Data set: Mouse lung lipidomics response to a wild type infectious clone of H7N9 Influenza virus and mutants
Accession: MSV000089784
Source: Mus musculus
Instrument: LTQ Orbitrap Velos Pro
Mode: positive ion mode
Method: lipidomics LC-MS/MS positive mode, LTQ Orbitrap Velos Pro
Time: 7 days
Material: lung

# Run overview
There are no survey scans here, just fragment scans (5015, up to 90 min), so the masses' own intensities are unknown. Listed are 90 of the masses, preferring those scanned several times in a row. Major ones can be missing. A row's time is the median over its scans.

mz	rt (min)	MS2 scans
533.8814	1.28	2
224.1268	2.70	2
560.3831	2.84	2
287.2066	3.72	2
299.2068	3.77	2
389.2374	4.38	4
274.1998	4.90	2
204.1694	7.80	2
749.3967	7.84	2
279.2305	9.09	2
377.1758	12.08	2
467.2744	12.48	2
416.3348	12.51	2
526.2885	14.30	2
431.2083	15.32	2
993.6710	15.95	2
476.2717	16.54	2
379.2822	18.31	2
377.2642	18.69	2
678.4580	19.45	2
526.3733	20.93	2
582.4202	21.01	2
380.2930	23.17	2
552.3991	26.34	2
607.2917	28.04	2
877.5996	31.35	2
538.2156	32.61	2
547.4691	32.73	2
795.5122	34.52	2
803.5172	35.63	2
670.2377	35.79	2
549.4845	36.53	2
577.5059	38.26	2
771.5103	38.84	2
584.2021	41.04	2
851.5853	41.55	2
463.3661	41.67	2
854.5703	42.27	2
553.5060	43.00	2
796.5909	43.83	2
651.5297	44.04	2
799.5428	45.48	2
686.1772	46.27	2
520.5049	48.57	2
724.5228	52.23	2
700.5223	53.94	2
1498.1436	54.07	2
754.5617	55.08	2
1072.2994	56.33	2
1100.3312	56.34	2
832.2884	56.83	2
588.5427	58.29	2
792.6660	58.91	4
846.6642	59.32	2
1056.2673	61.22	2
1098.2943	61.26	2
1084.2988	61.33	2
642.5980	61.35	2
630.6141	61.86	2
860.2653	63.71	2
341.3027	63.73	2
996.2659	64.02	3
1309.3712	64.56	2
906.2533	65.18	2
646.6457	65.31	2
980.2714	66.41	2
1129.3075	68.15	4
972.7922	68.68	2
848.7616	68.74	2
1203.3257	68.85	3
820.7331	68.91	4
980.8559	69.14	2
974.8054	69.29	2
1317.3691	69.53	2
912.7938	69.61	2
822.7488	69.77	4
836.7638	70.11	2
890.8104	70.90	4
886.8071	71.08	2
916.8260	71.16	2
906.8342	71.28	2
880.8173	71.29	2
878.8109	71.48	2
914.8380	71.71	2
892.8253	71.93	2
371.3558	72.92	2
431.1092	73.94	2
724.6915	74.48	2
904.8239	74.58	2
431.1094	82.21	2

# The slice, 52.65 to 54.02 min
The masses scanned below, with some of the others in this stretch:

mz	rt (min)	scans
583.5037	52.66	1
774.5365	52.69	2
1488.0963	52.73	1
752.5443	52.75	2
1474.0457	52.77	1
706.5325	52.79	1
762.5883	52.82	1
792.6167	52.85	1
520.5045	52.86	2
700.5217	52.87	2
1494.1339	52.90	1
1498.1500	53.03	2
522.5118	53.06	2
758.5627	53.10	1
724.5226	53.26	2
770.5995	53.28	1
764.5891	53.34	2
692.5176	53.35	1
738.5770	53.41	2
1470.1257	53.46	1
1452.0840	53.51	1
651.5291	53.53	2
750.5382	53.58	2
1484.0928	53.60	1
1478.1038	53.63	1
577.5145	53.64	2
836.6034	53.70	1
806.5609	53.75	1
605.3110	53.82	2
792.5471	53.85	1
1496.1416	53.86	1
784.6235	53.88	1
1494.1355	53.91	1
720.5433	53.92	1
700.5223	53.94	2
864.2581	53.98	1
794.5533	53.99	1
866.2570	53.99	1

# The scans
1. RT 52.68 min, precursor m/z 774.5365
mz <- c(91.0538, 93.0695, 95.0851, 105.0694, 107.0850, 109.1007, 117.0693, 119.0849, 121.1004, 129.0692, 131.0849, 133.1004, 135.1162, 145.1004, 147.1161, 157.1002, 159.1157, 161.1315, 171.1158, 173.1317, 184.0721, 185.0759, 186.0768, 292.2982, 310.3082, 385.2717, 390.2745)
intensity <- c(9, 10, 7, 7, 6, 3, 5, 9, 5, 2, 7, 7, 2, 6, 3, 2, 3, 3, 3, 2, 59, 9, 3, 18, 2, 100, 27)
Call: Ion formula C45H77NO7P+; adduct and structure open. Class: Glycerophospholipids.
Peaks:
  91.0538: C7H7+
  93.0695: C7H9+
  95.0851: C7H11+
  105.0694: C8H9+
  107.0850: C8H11+
  117.0693: C9H9+
  119.0849: C9H11+
  121.1004: C9H13+
  131.0849: C10H11+
  133.1004: C10H13+
  145.1004: C11H13+
  184.0721: C5H15NO4P+
  292.2982: C20H38N+
  385.2717: C25H37O3+
  390.2745: C20H41NO4P+

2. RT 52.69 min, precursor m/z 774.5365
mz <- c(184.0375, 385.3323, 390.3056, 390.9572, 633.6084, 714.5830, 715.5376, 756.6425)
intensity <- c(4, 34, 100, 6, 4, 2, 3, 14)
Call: Ion formula C45H77NO7P+; adduct and structure open. A better scan would help confirm this.

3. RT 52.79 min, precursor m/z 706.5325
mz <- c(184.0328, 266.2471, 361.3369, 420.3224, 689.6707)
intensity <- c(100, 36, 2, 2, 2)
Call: Tentative composition C38H77NO8P+. A better scan would help confirm this.

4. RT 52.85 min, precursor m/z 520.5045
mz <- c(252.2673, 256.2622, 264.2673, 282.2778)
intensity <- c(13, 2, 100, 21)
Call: [M+H-H2O]+ of Cer 18:1;O2/16:0, C34H67NO3 (rule-based lipid annotation). Double-bond positions are not determined.
Peaks:
  252.2673: C17H34N+
  264.2673: C18H34N+
  282.2778: C18H36NO+

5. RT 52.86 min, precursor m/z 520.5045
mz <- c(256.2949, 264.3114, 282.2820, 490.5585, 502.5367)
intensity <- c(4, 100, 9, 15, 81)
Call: Ion formula C34H66NO2+; adduct and structure open. A better scan would help confirm this. Much of the strong signal is not assigned to this ion.

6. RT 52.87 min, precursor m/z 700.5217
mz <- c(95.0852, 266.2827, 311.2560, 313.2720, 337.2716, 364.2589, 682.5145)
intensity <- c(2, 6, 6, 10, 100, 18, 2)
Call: [M+H]+ of PE O-34:3, C39H74NO7P; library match, given at the level the spectrum supports. Sum composition; the individual chains are not resolved.
Peaks:
  95.0852: C7H11+
  266.2827: C18H36N+
  311.2560: C19H35O3+
  313.2720: C19H37O3+
  337.2716: C21H37O3+
  364.2589: C18H39NO4P+

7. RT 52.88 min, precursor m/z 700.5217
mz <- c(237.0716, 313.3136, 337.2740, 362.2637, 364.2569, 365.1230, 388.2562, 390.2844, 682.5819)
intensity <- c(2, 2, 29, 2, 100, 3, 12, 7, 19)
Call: Ion formula C39H75NO7P+; adduct and structure open. A better scan would help confirm this. Much of the strong signal is not assigned to this ion.

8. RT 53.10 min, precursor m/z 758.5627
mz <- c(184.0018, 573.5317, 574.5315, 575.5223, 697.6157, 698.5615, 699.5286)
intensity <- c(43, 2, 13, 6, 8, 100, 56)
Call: Tentative composition C42H81NO8P+. A better scan would help confirm this.
Peaks:
  699.5286: C40H76O7P+ (loss of C2H5NO)

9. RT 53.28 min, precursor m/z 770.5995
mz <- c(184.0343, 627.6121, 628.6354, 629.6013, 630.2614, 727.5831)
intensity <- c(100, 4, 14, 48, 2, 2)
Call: Tentative composition C44H85NO7P+. Much of the strong signal is not assigned to this ion.

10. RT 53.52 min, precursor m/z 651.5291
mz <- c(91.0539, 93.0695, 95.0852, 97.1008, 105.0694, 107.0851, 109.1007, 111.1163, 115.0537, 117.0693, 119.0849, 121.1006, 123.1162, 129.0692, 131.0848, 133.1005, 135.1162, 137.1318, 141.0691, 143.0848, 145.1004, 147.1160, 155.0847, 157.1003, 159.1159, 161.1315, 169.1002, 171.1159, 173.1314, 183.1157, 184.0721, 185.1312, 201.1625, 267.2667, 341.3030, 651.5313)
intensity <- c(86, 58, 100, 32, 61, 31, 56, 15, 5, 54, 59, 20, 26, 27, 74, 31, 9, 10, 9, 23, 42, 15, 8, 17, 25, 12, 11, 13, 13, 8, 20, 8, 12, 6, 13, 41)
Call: Ion C43H71O4+, likely [M+H-H2O]+ of C43H72O5; structure open.
Peaks:
  91.0539: C7H7+
  93.0695: C7H9+
  95.0852: C7H11+
  97.1008: C7H13+
  105.0694: C8H9+
  107.0851: C8H11+
  109.1007: C8H13+
  111.1163: C8H15+
  115.0537: C9H7+
  117.0693: C9H9+
  119.0849: C9H11+
  121.1006: C9H13+
  123.1162: C9H15+
  129.0692: C10H9+
  131.0848: C10H11+
  133.1005: C10H13+
  135.1162: C10H15+
  137.1318: C10H17+
  141.0691: C11H9+
  143.0848: C11H11+
  145.1004: C11H13+
  147.1160: C11H15+
  155.0847: C12H11+
  157.1003: C12H13+
  159.1159: C12H15+
  161.1315: C12H17+
  169.1002: C13H13+
  171.1159: C13H15+
  173.1314: C13H17+
  183.1157: C14H15+
  185.1312: C14H17+
  201.1625: C15H21+
  267.2667: C18H35O+
  341.3030: C21H41O3+
  651.5313: C43H71O4+ precursor

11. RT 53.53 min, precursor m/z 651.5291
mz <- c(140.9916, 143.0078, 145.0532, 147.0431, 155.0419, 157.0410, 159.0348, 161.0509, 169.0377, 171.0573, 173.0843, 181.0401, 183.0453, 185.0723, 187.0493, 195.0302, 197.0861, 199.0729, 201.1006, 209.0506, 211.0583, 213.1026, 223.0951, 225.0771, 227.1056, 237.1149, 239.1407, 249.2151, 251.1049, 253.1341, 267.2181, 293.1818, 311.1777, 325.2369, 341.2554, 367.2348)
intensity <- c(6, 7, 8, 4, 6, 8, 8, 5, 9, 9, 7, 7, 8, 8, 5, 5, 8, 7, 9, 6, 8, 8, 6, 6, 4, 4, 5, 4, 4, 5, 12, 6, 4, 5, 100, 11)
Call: Ion formula C43H71O4+; adduct and structure open. A better scan would help confirm this. Much of the strong signal is not assigned to this ion.

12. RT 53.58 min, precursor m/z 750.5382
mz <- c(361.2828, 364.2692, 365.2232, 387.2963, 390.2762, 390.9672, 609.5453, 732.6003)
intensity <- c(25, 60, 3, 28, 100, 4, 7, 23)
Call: Tentative composition C43H77NO7P+.

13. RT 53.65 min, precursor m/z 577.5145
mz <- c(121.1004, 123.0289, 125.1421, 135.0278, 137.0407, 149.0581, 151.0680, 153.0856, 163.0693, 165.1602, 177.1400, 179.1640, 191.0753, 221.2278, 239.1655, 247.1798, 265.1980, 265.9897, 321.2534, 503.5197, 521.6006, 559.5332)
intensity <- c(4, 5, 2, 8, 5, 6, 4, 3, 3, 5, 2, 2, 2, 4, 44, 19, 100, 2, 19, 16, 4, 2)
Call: Tentative composition C37H69O4+. A better scan would help confirm this.

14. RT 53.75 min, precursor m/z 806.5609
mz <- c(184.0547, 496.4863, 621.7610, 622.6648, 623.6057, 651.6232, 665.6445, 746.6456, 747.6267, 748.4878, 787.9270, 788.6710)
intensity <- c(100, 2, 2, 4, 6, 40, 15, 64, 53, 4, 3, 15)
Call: Tentative composition C46H81NO8P+. A better scan would help confirm this. Much of the strong signal is not assigned to this ion.

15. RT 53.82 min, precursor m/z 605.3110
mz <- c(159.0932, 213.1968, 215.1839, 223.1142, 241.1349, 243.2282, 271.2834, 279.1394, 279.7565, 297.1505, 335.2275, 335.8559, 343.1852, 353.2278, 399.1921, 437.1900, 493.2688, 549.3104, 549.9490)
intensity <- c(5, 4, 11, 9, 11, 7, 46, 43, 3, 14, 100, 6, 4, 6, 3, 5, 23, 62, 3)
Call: Ion formula C33H51O6P2+; adduct and structure open. A better scan would help confirm this.

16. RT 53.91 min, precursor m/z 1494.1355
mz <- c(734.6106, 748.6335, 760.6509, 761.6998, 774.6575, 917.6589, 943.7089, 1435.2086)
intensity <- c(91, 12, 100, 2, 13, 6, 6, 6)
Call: Tentative composition C80H164N2NaO16P2+. This ion alone may not settle the call. Much of the strong signal is not assigned to this ion.

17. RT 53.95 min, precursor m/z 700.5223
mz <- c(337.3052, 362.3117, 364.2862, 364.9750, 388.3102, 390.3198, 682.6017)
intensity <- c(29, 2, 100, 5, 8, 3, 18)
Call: Ion formula C39H75NO7P+; adduct and structure open. Class: Glycerophospholipids. A better scan would help confirm this.

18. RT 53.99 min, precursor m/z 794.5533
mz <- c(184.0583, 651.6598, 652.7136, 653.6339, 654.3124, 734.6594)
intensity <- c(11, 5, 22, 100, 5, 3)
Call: Tentative composition C45H79NO8P+. The selected precursor is its M+2 isotope peak.

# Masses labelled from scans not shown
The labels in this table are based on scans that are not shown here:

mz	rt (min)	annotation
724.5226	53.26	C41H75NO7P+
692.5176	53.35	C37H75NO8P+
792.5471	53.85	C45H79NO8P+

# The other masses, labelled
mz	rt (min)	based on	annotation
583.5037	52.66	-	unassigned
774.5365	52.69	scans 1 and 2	C45H77NO7P+
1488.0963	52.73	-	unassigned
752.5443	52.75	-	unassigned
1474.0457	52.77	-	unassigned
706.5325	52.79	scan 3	tentatively C38H77NO8P+
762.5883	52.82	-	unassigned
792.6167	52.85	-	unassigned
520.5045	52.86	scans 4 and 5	Cer 18:1;O2/16:0, C34H67NO3 [M+H-H2O]+
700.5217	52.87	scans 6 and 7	putatively PE O-34:3, C39H74NO7P [M+H]+
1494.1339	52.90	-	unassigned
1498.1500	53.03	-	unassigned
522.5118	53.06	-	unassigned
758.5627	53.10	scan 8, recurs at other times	tentatively C42H81NO8P+ (perhaps background, or a peak's tail)
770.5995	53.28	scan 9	tentatively C44H85NO7P+ (the spectrum may be mixed)
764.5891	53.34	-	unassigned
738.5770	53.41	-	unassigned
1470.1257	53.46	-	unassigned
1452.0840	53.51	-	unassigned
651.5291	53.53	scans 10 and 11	probably C43H72O5 [M+H-H2O]+
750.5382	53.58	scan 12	tentatively C43H77NO7P+
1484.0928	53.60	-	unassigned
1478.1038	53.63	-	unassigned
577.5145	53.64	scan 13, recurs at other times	tentatively C37H69O4+ (perhaps background, or a peak's tail)
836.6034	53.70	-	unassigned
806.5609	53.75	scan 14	tentatively C46H81NO8P+ (the spectrum may be mixed)
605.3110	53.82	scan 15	probably C33H51O6P2+
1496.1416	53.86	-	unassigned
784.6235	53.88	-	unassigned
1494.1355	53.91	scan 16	tentatively C80H164N2NaO16P2+ (the spectrum may be mixed)
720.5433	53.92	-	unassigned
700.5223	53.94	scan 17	probably C39H75NO7P+
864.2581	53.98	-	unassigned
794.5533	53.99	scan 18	perhaps an isotope peak of C45H79NO8P+
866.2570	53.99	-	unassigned